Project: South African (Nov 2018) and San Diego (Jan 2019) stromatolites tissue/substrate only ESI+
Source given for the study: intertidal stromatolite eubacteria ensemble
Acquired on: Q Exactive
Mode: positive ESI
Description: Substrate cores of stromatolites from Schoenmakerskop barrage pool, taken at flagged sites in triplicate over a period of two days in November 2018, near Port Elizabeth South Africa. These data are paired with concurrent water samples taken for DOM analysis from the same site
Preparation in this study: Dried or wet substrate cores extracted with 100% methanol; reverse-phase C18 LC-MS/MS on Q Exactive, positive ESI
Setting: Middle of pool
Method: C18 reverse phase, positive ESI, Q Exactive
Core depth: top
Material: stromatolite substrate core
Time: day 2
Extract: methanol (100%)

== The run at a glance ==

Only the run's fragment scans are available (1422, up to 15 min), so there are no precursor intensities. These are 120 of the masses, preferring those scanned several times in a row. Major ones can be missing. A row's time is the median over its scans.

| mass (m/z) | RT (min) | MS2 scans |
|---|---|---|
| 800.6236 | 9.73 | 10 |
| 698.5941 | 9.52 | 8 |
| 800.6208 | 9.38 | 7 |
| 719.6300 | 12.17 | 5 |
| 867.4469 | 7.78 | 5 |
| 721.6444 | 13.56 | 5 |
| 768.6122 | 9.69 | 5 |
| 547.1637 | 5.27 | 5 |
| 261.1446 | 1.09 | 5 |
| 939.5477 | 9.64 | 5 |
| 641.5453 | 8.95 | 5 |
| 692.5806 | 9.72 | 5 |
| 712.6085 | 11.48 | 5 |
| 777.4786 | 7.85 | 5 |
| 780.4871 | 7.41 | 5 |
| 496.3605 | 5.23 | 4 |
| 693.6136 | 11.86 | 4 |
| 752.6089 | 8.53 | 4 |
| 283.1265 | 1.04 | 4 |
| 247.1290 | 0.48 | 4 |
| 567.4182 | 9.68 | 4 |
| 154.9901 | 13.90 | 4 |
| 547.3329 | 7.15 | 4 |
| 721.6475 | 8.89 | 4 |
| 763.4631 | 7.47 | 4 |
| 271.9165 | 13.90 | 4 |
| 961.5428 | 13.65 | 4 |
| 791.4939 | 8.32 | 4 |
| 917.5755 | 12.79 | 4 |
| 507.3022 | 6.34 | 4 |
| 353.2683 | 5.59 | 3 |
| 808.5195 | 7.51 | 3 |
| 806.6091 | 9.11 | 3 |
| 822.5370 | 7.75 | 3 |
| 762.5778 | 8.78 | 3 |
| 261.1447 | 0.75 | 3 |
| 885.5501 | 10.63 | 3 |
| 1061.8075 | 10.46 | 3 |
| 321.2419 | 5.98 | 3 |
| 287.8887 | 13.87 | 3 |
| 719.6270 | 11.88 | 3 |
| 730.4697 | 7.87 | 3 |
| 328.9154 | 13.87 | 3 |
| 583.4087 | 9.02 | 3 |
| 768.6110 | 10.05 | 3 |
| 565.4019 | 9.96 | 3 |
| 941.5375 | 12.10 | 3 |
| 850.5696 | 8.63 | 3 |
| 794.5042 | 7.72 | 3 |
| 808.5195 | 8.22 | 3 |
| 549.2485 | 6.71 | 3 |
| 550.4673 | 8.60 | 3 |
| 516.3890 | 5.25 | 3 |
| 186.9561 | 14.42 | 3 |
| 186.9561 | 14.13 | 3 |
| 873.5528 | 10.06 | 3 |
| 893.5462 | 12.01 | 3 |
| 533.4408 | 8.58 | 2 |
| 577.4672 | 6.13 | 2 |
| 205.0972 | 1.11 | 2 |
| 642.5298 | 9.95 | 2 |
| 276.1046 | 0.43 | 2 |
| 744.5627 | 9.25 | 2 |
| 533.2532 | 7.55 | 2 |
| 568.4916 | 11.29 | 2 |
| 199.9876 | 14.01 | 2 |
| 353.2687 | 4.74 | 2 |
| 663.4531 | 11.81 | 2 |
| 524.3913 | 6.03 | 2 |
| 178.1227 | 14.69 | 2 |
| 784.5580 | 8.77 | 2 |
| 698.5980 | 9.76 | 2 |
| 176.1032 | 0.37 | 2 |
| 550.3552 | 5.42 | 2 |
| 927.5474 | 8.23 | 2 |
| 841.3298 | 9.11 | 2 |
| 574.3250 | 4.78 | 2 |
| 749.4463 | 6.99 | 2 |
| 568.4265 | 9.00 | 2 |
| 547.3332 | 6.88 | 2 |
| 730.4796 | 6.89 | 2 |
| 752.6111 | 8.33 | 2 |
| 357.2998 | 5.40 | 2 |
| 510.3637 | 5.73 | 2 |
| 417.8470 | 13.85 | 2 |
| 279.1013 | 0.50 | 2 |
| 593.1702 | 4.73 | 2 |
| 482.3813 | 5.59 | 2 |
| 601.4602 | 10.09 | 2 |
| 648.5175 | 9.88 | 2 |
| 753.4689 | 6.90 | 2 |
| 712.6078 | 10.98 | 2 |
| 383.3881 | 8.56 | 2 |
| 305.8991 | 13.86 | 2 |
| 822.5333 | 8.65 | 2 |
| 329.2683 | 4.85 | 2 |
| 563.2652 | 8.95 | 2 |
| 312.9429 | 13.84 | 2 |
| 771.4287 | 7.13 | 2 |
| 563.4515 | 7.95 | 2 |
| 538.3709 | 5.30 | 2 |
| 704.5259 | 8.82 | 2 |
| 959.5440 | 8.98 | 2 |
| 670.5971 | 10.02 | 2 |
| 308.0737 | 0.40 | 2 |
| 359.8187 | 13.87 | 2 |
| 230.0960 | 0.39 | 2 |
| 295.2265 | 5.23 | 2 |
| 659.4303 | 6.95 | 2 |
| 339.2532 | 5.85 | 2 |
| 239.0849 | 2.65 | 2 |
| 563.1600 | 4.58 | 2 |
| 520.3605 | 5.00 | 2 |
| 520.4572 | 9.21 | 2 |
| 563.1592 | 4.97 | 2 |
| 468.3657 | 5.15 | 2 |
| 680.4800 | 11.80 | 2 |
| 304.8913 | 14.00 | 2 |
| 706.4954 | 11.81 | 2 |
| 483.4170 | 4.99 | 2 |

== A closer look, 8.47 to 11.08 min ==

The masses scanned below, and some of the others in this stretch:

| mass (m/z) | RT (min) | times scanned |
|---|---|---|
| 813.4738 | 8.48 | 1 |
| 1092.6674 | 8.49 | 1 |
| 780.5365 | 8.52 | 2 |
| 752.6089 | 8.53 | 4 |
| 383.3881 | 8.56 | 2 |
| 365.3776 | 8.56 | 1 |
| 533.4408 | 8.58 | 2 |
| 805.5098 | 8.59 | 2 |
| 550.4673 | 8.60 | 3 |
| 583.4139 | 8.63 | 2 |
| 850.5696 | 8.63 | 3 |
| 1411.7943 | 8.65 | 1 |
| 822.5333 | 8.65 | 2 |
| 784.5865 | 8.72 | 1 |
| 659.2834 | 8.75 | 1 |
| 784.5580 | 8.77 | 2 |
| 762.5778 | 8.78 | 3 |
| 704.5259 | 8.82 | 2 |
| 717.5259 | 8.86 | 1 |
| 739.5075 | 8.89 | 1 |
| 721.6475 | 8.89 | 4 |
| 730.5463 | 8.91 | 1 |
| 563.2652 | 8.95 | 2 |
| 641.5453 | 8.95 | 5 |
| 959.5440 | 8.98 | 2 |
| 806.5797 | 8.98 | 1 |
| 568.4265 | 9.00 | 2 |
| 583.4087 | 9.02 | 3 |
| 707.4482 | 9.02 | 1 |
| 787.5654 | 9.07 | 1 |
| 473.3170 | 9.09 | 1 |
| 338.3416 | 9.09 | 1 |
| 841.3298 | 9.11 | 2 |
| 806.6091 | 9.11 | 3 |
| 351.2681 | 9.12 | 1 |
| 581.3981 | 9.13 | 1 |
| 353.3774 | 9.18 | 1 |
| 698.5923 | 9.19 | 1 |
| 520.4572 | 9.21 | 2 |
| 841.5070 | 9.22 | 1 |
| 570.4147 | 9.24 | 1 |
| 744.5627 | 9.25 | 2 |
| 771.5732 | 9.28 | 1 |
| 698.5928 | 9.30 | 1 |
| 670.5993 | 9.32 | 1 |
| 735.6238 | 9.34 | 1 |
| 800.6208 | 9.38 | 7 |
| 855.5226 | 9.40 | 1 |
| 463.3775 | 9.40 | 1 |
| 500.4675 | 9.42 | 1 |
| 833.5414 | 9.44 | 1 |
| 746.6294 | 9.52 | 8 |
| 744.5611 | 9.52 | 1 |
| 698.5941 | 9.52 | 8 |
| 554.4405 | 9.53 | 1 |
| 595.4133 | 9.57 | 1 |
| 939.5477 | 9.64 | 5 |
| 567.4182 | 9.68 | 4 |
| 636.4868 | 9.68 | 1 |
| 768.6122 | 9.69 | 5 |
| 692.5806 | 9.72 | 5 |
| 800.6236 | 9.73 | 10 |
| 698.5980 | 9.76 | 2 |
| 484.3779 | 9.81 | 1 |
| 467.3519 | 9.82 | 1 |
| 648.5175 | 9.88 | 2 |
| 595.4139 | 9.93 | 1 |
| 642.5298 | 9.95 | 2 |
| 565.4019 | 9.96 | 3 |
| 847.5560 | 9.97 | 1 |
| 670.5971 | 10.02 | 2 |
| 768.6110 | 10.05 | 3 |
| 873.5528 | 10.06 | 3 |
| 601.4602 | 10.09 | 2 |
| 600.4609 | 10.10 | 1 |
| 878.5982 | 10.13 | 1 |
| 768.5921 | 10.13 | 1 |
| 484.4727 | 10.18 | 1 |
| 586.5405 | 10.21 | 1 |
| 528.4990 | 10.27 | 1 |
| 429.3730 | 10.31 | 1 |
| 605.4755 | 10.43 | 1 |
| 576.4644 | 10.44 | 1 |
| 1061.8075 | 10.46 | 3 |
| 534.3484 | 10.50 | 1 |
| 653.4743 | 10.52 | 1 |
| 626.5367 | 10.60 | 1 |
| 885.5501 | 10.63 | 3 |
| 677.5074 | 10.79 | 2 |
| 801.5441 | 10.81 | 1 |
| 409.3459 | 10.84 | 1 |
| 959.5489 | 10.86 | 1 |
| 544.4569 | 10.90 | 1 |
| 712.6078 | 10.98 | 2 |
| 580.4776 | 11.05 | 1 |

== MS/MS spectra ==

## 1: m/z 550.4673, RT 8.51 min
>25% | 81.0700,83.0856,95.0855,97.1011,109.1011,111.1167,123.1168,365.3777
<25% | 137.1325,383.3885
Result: C30H64NO7+; most likely C30H60O7 as [M+NH4]+. No structure assigned. Estimated probability 0.97.
Peak formulas, by exact mass: m/z 81.0700 C6H9+; m/z 83.0856 C6H11+; m/z 95.0855 C7H11+; m/z 97.1011 C7H13+; m/z 109.1011 C8H13+; m/z 111.1167 C8H15+; m/z 123.1168 C9H15+; m/z 137.1325 C10H17+; m/z 383.3885 C25H51O2+

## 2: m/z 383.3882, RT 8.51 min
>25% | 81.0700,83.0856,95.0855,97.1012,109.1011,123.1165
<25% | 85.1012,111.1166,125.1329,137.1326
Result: Ion formula C25H51O2+; adduct and structure open. Estimated probability 0.99.
Peak formulas, by exact mass: m/z 81.0700 C6H9+; m/z 83.0856 C6H11+; m/z 85.1012 C6H13+; m/z 95.0855 C7H11+; m/z 97.1012 C7H13+; m/z 109.1011 C8H13+; m/z 111.1166 C8H15+; m/z 123.1165 C9H15+; m/z 125.1329 C9H17+; m/z 137.1326 C10H17+

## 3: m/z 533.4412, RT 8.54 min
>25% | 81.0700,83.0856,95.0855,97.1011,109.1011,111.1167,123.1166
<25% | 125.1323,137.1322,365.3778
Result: Appears at about the same time as scan 1, and the two masses fit one molecule, C30H60O7, as [M+NH4]+ there and [M+H]+ here. So this ion is probably C30H61O7+.
Peak formulas, by exact mass: m/z 81.0700 C6H9+; m/z 83.0856 C6H11+; m/z 95.0855 C7H11+; m/z 97.1011 C7H13+; m/z 109.1011 C8H13+; m/z 111.1167 C8H15+; m/z 123.1166 C9H15+; m/z 125.1323 C9H17+; m/z 137.1322 C10H17+; m/z 365.3778 C25H49O+

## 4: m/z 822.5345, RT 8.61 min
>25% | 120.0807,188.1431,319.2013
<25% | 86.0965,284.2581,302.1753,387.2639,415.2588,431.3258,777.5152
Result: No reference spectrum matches. Formula: undetermined. Precursor loses CH3NO to 777.5152. By mass alone: 120.0807 C8H10N+, 86.0965 C5H12N+. Commonly read as 120.0807 (phenylalanine immonium), though other structures fit.

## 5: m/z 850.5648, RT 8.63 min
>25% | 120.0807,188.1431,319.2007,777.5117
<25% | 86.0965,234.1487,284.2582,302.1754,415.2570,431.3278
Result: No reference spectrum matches. Formula: undetermined. By mass alone: 120.0807 C8H10N+, 86.0965 C5H12N+. Commonly read as 120.0807 (phenylalanine immonium), though other structures fit.

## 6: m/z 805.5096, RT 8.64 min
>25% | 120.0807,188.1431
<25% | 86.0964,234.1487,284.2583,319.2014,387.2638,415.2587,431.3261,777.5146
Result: Ion formula probably C46H69N4O8+. Estimated probability 0.64.
Peak formulas, by exact mass: m/z 86.0964 C5H12N+; m/z 120.0807 C8H10N+; m/z 188.1431 C13H18N+; m/z 234.1487 C14H20NO2+; m/z 284.2583 C17H34NO2+; m/z 319.2014 C18H27N2O3+; m/z 387.2638 C23H35N2O3+; m/z 415.2587 C24H35N2O4+; m/z 431.3261 C26H43N2O3+; m/z 777.5146 C45H69N4O7+ (CO lost)

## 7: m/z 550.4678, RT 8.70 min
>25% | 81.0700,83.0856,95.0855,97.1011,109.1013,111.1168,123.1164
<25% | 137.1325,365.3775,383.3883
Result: C30H64NO7+; most likely C30H60O7 as [M+NH4]+. No structure assigned. Estimated probability 0.97.
Peak formulas, by exact mass: m/z 81.0700 C6H9+; m/z 83.0856 C6H11+; m/z 95.0855 C7H11+; m/z 97.1011 C7H13+; m/z 109.1013 C8H13+; m/z 111.1168 C8H15+; m/z 123.1164 C9H15+; m/z 137.1325 C10H17+; m/z 383.3883 C25H51O2+

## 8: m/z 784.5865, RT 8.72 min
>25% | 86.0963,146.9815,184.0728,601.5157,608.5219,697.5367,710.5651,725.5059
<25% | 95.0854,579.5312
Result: Likely the lipid PC 36:2;O (C44H84NO9P, [M+H-H2O]+).

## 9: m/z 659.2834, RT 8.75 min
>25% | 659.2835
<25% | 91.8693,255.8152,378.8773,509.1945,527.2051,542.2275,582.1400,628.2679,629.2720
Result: Ion formula probably C37H40N4NaO6+. Estimated probability 0.72.
Structure candidates for C37H40N4O6 [M+Na]+, most likely first: C=CC1=C(C)C2=CC3=NC(=C(CC(=O)OC)C4=NC(=CC5=NC(=CC1=N2)C(C)=C5CC)C(C)=C4C(=O)OC)C(CCC(=O)OC)C3C (19%); C=Cc1c2[nH]c(c1C)C=C1NC(=C3c4[nH]c(c(C)c4C(=O)C3C(=O)OC)C=c3[nH]c(c(C=O)c3CC)=C2)C(CCC(=O)OCC)C1C (19%); other (62%)
Peak formulas, by exact mass: m/z 527.2051 C31H28N4NaO3+; m/z 628.2679 C36H37N4NaO5+•; m/z 659.2835 C37H40N4NaO6+ precursor

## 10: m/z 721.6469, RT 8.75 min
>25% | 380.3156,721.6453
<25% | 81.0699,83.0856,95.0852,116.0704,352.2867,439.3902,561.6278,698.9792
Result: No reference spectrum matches. Ranked ion formulas (unconfirmed): C44H85N2O5+, score 0.08. By mass alone: 116.0704 C5H10NO2+, 95.0852 C7H11+, 83.0856 C6H11+, 81.0699 C6H9+.

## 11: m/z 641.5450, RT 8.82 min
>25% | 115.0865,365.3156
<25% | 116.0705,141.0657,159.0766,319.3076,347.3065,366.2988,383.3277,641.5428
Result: C37H73N2O6+; most likely C37H72N2O6 as [M+H]+. No structure assigned. Estimated probability 0.91.
Structure candidates for C37H72N2O6 [M+H]+, most likely first: CC(C)CCCCCCCCCCCC(CC(=O)NC(CCCN)C(=O)O)OC(=O)CC(O)CCCCCCCCCC(C)C (in silico) (12%); CC(C)CCCCCCCCCCCC(O)CC(=O)NC(CCCN)C(=O)OC(CCCCCCCCCC(C)C)CC(=O)O (in silico) (4%); other (84%)
Peak formulas, by exact mass: m/z 115.0865 C5H11N2O+; m/z 116.0705 C5H10NO2+; m/z 347.3065 C22H39N2O+; m/z 365.3156 C22H41N2O2+; m/z 366.2988 C22H40NO3+; m/z 383.3277 C22H43N2O3+; m/z 641.5428 C37H73N2O6+ precursor

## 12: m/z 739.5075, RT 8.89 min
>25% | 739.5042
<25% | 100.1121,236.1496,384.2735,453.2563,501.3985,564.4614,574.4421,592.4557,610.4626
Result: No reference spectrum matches. Formula: undetermined. Precursor loses C5H7NO3 to 610.4626. By mass alone: 100.1121 C6H14N+.

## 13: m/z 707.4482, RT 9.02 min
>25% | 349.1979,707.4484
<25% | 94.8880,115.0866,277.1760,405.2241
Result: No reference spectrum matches. Ranked ion formulas (unconfirmed): C38H63N2O10+, score 0.14. By mass alone: 115.0866 C5H11N2O+.

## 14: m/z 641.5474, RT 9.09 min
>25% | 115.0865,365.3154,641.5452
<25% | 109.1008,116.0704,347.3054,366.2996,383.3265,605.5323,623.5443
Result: C37H73N2O6+; most likely C37H72N2O6 as [M+H]+. No structure assigned. Estimated probability 0.87. Class: Carboxylic acids and derivatives.
Structure candidates for C37H72N2O6 [M+H]+, most likely first: CC(C)CCCCCCCCCCCC(CC(=O)NC(CCCN)C(=O)O)OC(=O)CC(O)CCCCCCCCCC(C)C (in silico) (12%); CC(C)CCCCCCCCCCCC(O)CC(=O)NC(CCCN)C(=O)OC(CCCCCCCCCC(C)C)CC(=O)O (in silico) (4%); other (84%)
Peak formulas, by exact mass: m/z 109.1008 C8H13+; m/z 115.0865 C5H11N2O+; m/z 116.0704 C5H10NO2+; m/z 347.3054 C22H39N2O+; m/z 365.3154 C22H41N2O2+; m/z 366.2996 C22H40NO3+; m/z 383.3265 C22H43N2O3+; m/z 641.5452 C37H73N2O6+ precursor

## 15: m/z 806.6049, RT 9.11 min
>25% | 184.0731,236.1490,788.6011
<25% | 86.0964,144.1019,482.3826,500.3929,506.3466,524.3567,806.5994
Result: Formula only (level 4): ion C47H85NO7P+; adduct uncertain.
Peak formulas, by exact mass: m/z 86.0964 C5H12N+; m/z 144.1019 C7H14NO2+; m/z 184.0731 C5H15NO4P+; m/z 806.5994 C47H85NO7P+ precursor

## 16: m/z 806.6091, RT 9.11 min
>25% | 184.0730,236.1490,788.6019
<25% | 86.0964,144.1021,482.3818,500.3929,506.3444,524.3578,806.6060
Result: Level 4: C47H85NO7P+.
Peak formulas, by exact mass: m/z 86.0964 C5H12N+; m/z 144.1021 C7H14NO2+; m/z 184.0730 C5H15NO4P+; m/z 806.6060 C47H85NO7P+ precursor

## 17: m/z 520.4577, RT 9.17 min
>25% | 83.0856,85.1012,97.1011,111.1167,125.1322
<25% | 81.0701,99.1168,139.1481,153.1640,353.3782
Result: C29H62NO6+; most likely C29H58O6 as [M+NH4]+. No structure assigned. Estimated probability 0.94.
Peak formulas, by exact mass: m/z 81.0701 C6H9+; m/z 83.0856 C6H11+; m/z 85.1012 C6H13+; m/z 97.1011 C7H13+; m/z 99.1168 C7H15+; m/z 111.1167 C8H15+; m/z 125.1322 C9H17+; m/z 139.1481 C10H19+; m/z 153.1640 C11H21+; m/z 353.3782 C24H49O+

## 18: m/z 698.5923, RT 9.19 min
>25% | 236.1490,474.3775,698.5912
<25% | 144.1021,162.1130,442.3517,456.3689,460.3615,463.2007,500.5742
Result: Level 3: DGTS 31:0 | C41H79NO7 | [M+H]+.
Peak formulas, by exact mass: m/z 144.1021 C7H14NO2+; m/z 162.1130 C7H16NO3+; m/z 236.1490 C10H22NO5+; m/z 442.3517 C25H48NO5+; m/z 456.3689 C26H50NO5+; m/z 460.3615 C25H50NO6+; m/z 474.3775 C26H52NO6+; m/z 698.5912 C41H80NO7+ precursor

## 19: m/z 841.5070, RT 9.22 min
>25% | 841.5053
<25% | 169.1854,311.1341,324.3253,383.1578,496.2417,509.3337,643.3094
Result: C47H70N4NaO8+; most likely C47H70N4O8 as [M+Na]+. No structure assigned. Another ion of the same compound would help confirm this. Estimated probability 0.70.
Peak formulas, by exact mass: m/z 311.1341 C13H19N4O5+; m/z 324.3253 C21H42NO+; m/z 383.1578 C19H24N2NaO5+; m/z 496.2417 C25H35N3NaO6+; m/z 643.3094 C34H44N4NaO7+; m/z 841.5053 C47H70N4NaO8+ precursor

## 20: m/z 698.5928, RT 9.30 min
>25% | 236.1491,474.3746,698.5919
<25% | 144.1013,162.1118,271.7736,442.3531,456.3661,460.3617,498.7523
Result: Fragments are those of a DGTS or DGTA betaine lipid. Mass fits DGTS 31:0, C41H79NO7, as [M+H]+.
Peak formulas, by exact mass: m/z 144.1013 C7H14NO2+; m/z 162.1118 C7H16NO3+; m/z 236.1491 C10H22NO5+; m/z 442.3531 C25H48NO5+; m/z 456.3661 C26H50NO5+; m/z 460.3617 C25H50NO6+; m/z 698.5919 C41H80NO7+ precursor

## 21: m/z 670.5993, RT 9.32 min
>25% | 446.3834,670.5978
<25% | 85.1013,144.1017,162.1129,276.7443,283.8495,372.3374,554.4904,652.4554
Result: Ion formula probably C40H80NO6+. Estimated probability 0.89.
Peak formulas, by exact mass: m/z 144.1017 C7H14NO2+; m/z 446.3834 C25H52NO5+; m/z 670.5978 C40H80NO6+ precursor

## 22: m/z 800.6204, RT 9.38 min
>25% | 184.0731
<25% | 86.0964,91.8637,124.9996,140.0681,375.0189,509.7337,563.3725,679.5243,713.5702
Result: C45H87NO8P+; most likely C45H86NO8P as [M+H]+. No structure assigned. Estimated probability 0.95.
Peak formulas, by exact mass: m/z 86.0964 C5H12N+; m/z 124.9996 C2H6O4P+; m/z 184.0731 C5H15NO4P+

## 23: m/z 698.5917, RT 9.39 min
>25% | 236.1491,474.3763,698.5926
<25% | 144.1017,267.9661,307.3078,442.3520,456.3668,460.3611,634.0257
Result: DGTS 31:0, C41H79NO7, [M+H]+; DGTS or DGTA betaine lipid by its class-specific fragments. Sum composition; the individual chains are not resolved.
Peak formulas, by exact mass: m/z 144.1017 C7H14NO2+; m/z 236.1491 C10H22NO5+; m/z 442.3520 C25H48NO5+; m/z 456.3668 C26H50NO5+; m/z 460.3611 C25H50NO6+; m/z 698.5926 C41H80NO7+ precursor

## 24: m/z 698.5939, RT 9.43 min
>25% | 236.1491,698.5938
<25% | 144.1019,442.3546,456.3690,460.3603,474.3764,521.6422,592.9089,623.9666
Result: DGTS or DGTA betaine lipid; DGTS 31:0; C41H79NO7; [M+H]+.
Peak formulas, by exact mass: m/z 144.1019 C7H14NO2+; m/z 236.1491 C10H22NO5+; m/z 456.3690 C26H50NO5+; m/z 698.5938 C41H80NO7+ precursor

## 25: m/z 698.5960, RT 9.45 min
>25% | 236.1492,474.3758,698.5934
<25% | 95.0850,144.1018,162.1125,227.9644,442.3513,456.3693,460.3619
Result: Lipid: DGTS 31:0 (C41H79NO7, [M+H]+). Sum composition; the individual chains are not resolved.
Peak formulas, by exact mass: m/z 95.0850 C7H11+; m/z 144.1018 C7H14NO2+; m/z 162.1125 C7H16NO3+; m/z 236.1492 C10H22NO5+; m/z 442.3513 C25H48NO5+; m/z 456.3693 C26H50NO5+; m/z 460.3619 C25H50NO6+; m/z 698.5934 C41H80NO7+ precursor

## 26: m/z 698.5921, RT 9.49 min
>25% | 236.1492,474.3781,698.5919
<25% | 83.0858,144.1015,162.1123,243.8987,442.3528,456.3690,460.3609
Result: DGTS 31:0, C41H79NO7, [M+H]+; DGTS or DGTA betaine lipid by its class-specific fragments. Sum composition; the individual chains are not resolved.
Peak formulas, by exact mass: m/z 144.1015 C7H14NO2+; m/z 162.1123 C7H16NO3+; m/z 236.1492 C10H22NO5+; m/z 442.3528 C25H48NO5+; m/z 456.3690 C26H50NO5+; m/z 474.3781 C26H52NO6+; m/z 698.5919 C41H80NO7+ precursor

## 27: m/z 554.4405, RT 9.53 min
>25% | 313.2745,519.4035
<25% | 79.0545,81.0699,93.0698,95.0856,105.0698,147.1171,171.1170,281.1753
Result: Ion formula probably C32H60NO6+.
Peak formulas, by exact mass: m/z 79.0545 C6H7+; m/z 81.0699 C6H9+; m/z 93.0698 C7H9+; m/z 95.0856 C7H11+; m/z 105.0698 C8H9+; m/z 147.1171 C11H15+; m/z 171.1170 C13H15+; m/z 281.1753 C16H25O4+; m/z 313.2745 C19H37O3+; m/z 519.4035 C32H55O5+ (H2O + NH3 lost)

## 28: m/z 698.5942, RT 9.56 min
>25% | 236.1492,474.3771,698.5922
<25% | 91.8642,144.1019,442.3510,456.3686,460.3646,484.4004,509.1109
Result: Fragments are those of a DGTS or DGTA betaine lipid. Mass fits DGTS 31:0, C41H79NO7, as [M+H]+. Sum composition; the individual chains are not resolved.
Peak formulas, by exact mass: m/z 144.1019 C7H14NO2+; m/z 236.1492 C10H22NO5+; m/z 442.3510 C25H48NO5+; m/z 456.3686 C26H50NO5+; m/z 460.3646 C25H50NO6+; m/z 474.3771 C26H52NO6+; m/z 484.4004 C28H54NO5+; m/z 698.5922 C41H80NO7+ precursor

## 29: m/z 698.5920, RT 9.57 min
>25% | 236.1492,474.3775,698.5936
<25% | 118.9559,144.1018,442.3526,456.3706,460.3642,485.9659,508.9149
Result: DGTS or DGTA betaine lipid; DGTS 31:0; C41H79NO7; [M+H]+. Only the total of carbons and double bonds is known.
Peak formulas, by exact mass: m/z 144.1018 C7H14NO2+; m/z 236.1492 C10H22NO5+; m/z 442.3526 C25H48NO5+; m/z 460.3642 C25H50NO6+; m/z 474.3775 C26H52NO6+; m/z 698.5936 C41H80NO7+ precursor

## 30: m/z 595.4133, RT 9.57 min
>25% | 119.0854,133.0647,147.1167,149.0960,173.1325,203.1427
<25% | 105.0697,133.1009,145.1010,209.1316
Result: Ion formula probably C41H55O3+. Estimated probability 0.58.
Peak formulas, by exact mass: m/z 105.0697 C8H9+; m/z 119.0854 C9H11+; m/z 133.0647 C9H9O+; m/z 133.1009 C10H13+; m/z 145.1010 C11H13+; m/z 147.1167 C11H15+; m/z 149.0960 C10H13O+; m/z 173.1325 C13H17+; m/z 203.1427 C14H19O+; m/z 209.1316 C16H17+

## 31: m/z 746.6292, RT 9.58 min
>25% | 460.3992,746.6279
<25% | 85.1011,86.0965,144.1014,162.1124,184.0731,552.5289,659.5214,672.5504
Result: The ion is best explained as C46H84NO6+.
Peak formulas, by exact mass: m/z 162.1124 C7H16NO3+; m/z 460.3992 C26H54NO5+; m/z 659.5214 C41H71O6+ (C5H13N lost); m/z 746.6279 C46H84NO6+ precursor

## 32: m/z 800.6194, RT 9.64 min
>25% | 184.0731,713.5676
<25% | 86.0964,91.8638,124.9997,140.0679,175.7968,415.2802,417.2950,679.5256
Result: Level 4: C45H87NO8P+.
Peak formulas, by exact mass: m/z 86.0964 C5H12N+; m/z 124.9997 C2H6O4P+; m/z 184.0731 C5H15NO4P+; m/z 415.2802 C19H44O7P+; m/z 679.5256 C37H76O8P+

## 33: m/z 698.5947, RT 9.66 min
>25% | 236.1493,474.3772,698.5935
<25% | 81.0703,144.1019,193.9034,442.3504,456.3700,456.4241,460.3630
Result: Lipid: DGTS 31:0 (C41H79NO7, [M+H]+).
Peak formulas, by exact mass: m/z 144.1019 C7H14NO2+; m/z 236.1493 C10H22NO5+; m/z 460.3630 C25H50NO6+; m/z 474.3772 C26H52NO6+; m/z 698.5935 C41H80NO7+ precursor

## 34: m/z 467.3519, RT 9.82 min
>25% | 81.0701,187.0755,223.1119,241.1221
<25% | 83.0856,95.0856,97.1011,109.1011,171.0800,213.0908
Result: C31H47O3+; most likely C31H46O3 as [M+H]+. No structure assigned. Estimated probability 0.73.
Structure candidates for C31H46O3 [M+H]+, most likely first: Phytonadione epoxide, (E,2S,3R)-, CC(=CCC12OC1(C)C(=O)c1ccccc1C2=O)CCCC(C)CCCC(C)CCCC(C)C (18%); omega-hydroxyphylloquinone, CC(=CCC1=C(C)C(=O)c2ccccc2C1=O)CCCC(C)CCCC(C)CCCC(C)CO (9%); CC(=CCC1=C(C)C(=O)c2ccccc2C1=O)CC(O)CC(C)CCCC(C)CCCC(C)C (6%); other (67%)
Peak formulas, by exact mass: m/z 81.0701 C6H9+; m/z 83.0856 C6H11+; m/z 95.0856 C7H11+; m/z 97.1011 C7H13+; m/z 109.1011 C8H13+; m/z 171.0800 C12H11O+; m/z 187.0755 C12H11O2+; m/z 213.0908 C14H13O2+; m/z 223.1119 C16H15O+; m/z 241.1221 C16H17O2+

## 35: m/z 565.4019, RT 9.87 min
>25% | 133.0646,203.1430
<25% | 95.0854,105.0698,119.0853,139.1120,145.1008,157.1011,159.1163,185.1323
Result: [M+H]+ of Canthaxanthin (Euglenanone) (C40H52O2); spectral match. C1CC(=O)C(C)=C(C=CC(C)=CC=CC(C)=CC=CC=C(C)C=CC=C(C)C=CC2=C(C)C(=O)CCC2(C)C)C1(C)C.
Peak formulas, by exact mass: m/z 95.0854 C7H11+; m/z 105.0698 C8H9+; m/z 119.0853 C9H11+; m/z 133.0646 C9H9O+; m/z 139.1120 C9H15O+; m/z 145.1008 C11H13+; m/z 157.1011 C12H13+; m/z 159.1163 C12H15+; m/z 185.1323 C14H17+; m/z 203.1430 C14H19O+

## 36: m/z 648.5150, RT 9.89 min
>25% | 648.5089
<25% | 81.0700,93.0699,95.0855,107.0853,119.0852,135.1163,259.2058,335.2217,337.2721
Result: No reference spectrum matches. Formula: undetermined. By mass alone: 135.1163 C10H15+, 119.0852 C9H11+, 107.0853 C8H11+, 95.0855 C7H11+, 93.0699 C7H9+, 81.0700 C6H9+.

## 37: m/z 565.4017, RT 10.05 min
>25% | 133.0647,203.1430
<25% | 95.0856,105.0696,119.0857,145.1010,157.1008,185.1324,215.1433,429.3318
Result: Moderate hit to Canthaxanthin (Euglenanone), CC(C=CC=C(C)C=CC1=C(C)C(=O)CCC1(C)C)=CC=CC=C(C)C=CC=C(C)C=CC1=C(C)C(=O)CCC1(C)C; C40H52O2 as [M+H]+. The formula is firmer than the structure.
Peak formulas, by exact mass: m/z 95.0856 C7H11+; m/z 119.0857 C9H11+; m/z 133.0647 C9H9O+; m/z 145.1010 C11H13+; m/z 157.1008 C12H13+; m/z 185.1324 C14H17+; m/z 203.1430 C14H19O+; m/z 215.1433 C15H19O+

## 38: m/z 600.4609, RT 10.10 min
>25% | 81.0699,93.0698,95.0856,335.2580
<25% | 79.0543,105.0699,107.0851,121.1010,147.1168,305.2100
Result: Ion formula probably C37H62NO5+.
Peak formulas, by exact mass: m/z 79.0543 C6H7+; m/z 81.0699 C6H9+; m/z 93.0698 C7H9+; m/z 95.0856 C7H11+; m/z 105.0699 C8H9+; m/z 107.0851 C8H11+; m/z 121.1010 C9H13+; m/z 147.1168 C11H15+; m/z 305.2100 C19H29O3+; m/z 335.2580 C21H35O3+

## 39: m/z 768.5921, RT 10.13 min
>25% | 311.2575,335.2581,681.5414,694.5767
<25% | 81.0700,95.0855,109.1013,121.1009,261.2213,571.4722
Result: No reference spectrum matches. Formula: undetermined. By mass alone: 121.1009 C9H13+, 109.1013 C8H13+, 95.0855 C7H11+, 81.0700 C6H9+.

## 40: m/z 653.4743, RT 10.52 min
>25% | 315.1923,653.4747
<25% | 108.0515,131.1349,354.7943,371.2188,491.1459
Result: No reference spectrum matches. Ranked ion formulas (unconfirmed): C34H70O9P+, score 0.14.

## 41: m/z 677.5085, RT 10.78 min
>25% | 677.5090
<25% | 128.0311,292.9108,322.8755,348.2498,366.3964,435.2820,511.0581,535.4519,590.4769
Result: C37H70N2NaO7+; most likely C37H70N2O7 as [M+Na]+. No structure assigned. Estimated probability 0.93.
Structure candidates for C37H70N2O7 [M+Na]+, most likely first: CC(C)CCCCCCCCCCCC(=O)OC(CCCCCCCCCCCC(C)C)CC(=O)NCC(=O)NC(CO)C(=O)O (50%); NAGlySer 15:0/17:0, CCCCCCCCCCCCCCC(=O)OC(CCCCCCCC)CCCCCCCC(=O)NCC(=O)NC(CO)C(=O)O (11%); CCCC(C)CCCCCCCCCC(CC(=O)NCC(=O)NC(CO)C(=O)O)OC(=O)CCCCCCCCCCCC(C)C (4%); other (35%)
Peak formulas, by exact mass: m/z 128.0311 C3H7NNaO3+; m/z 348.2498 C19H35NNaO3+; m/z 435.2820 C22H40N2NaO5+; m/z 677.5090 C37H70N2NaO7+ precursor

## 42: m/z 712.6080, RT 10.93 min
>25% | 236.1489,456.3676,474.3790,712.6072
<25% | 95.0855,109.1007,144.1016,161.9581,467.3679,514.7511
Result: [M+H]+ of DGTS 32:0, C42H81NO7 (rule-based lipid annotation).
Peak formulas, by exact mass: m/z 95.0855 C7H11+; m/z 109.1007 C8H13+; m/z 144.1016 C7H14NO2+; m/z 236.1489 C10H22NO5+; m/z 456.3676 C26H50NO5+; m/z 474.3790 C26H52NO6+; m/z 712.6072 C42H82NO7+ precursor

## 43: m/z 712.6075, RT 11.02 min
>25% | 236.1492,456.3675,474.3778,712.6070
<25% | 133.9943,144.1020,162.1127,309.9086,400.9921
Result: DGTS or DGTA betaine lipid; DGTS 32:0; C42H81NO7; [M+H]+. Sum composition; the individual chains are not resolved.
Peak formulas, by exact mass: m/z 144.1020 C7H14NO2+; m/z 162.1127 C7H16NO3+; m/z 236.1492 C10H22NO5+; m/z 456.3675 C26H50NO5+; m/z 474.3778 C26H52NO6+; m/z 712.6070 C42H82NO7+ precursor

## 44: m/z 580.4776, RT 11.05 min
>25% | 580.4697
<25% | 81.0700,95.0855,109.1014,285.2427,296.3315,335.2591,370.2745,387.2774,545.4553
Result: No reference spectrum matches. Ranked ion formulas (unconfirmed): C31H66NO8+, score 0.52. Assuming C31H66NO8+: assigned ions: 296.3315 C20H42N+, 285.2427 C17H33O3+, 109.1014 C8H13+, 95.0855 C7H11+, 81.0700 C6H9+.

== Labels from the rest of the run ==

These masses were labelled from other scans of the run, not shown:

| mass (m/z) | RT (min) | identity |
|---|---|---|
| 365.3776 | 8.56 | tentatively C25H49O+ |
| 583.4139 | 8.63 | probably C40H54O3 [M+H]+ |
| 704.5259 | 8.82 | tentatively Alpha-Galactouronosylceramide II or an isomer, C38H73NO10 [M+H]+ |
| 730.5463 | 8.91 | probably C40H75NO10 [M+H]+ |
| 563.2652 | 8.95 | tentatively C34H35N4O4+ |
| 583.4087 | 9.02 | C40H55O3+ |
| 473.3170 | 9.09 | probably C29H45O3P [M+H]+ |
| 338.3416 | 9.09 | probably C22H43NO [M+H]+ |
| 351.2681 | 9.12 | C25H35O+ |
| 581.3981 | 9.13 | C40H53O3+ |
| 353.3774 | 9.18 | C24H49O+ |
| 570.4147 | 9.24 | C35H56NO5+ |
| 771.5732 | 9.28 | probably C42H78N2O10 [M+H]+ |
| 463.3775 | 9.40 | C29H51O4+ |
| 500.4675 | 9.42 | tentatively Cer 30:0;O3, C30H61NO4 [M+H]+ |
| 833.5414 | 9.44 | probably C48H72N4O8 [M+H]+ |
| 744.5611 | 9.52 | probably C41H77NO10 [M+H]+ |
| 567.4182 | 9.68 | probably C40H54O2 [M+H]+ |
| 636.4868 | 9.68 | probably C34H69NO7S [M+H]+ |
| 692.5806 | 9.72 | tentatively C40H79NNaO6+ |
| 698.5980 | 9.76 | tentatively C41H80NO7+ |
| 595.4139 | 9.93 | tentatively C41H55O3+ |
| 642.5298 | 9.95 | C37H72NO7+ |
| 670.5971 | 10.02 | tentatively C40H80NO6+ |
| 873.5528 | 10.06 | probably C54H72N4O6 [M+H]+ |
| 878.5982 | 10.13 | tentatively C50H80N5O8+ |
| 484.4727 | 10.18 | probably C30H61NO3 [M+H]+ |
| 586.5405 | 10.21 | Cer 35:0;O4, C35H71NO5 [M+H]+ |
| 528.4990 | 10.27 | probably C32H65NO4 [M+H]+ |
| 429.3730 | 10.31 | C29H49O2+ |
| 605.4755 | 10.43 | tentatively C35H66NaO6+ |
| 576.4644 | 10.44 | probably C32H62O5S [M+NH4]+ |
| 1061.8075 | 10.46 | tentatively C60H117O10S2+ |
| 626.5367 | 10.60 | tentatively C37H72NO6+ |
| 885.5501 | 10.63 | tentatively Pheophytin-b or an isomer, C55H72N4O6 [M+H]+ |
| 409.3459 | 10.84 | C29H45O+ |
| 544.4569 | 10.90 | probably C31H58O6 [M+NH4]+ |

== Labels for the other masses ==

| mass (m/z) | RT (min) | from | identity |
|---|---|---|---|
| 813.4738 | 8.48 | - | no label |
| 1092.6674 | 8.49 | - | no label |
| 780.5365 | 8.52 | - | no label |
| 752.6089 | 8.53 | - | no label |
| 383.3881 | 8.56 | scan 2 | C25H51O2+ |
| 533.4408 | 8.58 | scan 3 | probably C30H60O7 [M+H]+ |
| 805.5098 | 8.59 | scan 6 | tentatively C46H69N4O8+ |
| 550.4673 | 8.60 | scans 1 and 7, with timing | probably [M+NH4]+ of the molecule that gives 533.4408 (C30H60O7) |
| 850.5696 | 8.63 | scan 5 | no label |
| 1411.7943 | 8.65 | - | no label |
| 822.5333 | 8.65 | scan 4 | no label |
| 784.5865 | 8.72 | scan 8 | likely PC 36:2;O, C44H84NO9P [M+H-H2O]+ |
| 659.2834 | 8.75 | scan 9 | tentatively C37H40N4NaO6+ |
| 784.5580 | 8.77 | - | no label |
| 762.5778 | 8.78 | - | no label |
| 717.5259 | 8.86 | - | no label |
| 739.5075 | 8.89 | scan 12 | no label |
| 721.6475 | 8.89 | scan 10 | no label |
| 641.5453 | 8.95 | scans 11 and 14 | probably C37H72N2O6 [M+H]+ |
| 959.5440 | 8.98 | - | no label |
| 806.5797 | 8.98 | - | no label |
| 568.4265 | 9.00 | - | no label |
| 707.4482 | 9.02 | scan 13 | no label |
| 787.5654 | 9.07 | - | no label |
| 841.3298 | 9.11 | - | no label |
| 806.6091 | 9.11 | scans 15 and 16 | C47H85NO7P+ |
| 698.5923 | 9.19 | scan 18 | DGTS 31:0, C41H79NO7 [M+H]+ |
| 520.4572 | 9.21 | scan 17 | probably C29H58O6 [M+NH4]+ |
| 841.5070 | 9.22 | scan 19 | probably C47H70N4O8 [M+Na]+ |
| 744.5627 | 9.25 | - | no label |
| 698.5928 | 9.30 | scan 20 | DGTS 31:0, C41H79NO7 [M+H]+ |
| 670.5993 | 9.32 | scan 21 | tentatively C40H80NO6+ |
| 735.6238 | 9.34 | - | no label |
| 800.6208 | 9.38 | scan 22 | probably C45H86NO8P [M+H]+ |
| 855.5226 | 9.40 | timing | probably [M+Na]+ of the molecule that gives 833.5414 (C48H72N4O8) |
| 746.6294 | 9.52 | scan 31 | C46H84NO6+ |
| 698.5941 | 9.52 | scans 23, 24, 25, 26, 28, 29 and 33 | DGTS 31:0, C41H79NO7 [M+H]+ |
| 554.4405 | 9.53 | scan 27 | tentatively C32H60NO6+ |
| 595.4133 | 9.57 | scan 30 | tentatively C41H55O3+ |
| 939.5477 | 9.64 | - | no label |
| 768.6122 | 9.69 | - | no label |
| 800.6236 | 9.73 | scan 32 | C45H87NO8P+ |
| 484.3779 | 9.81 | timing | probably [M+NH4]+ of the molecule that gives 467.3519 (C31H46O3) |
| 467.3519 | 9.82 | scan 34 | probably C31H46O3 [M+H]+ |
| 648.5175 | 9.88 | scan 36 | no label |
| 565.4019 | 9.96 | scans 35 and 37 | putatively Canthaxanthin (Euglenanone), C40H52O2 [M+H]+ |
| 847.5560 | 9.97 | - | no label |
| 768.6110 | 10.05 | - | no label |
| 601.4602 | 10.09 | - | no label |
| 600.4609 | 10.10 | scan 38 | tentatively C37H62NO5+ |
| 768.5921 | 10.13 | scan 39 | no label |
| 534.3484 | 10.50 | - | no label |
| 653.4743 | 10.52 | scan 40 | no label |
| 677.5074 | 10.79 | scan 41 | probably C37H70N2O7 [M+Na]+ |
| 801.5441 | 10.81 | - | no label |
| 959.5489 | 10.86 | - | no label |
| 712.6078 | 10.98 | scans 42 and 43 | DGTS 32:0, C42H81NO7 [M+H]+ |
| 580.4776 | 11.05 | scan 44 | no label |

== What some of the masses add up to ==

- At 8.58 min, 2 masses probably come from one molecule, C30H60O7: 533.4408 [M+H]+ and 550.4673 [M+NH4]+.
- At 9.44 min, 2 masses probably come from one molecule, C48H72N4O8: 833.5414 [M+H]+ and 855.5226 [M+Na]+.
- At 9.82 min, 2 masses probably come from one molecule, C31H46O3: 467.3519 [M+H]+ and 484.3779 [M+NH4]+.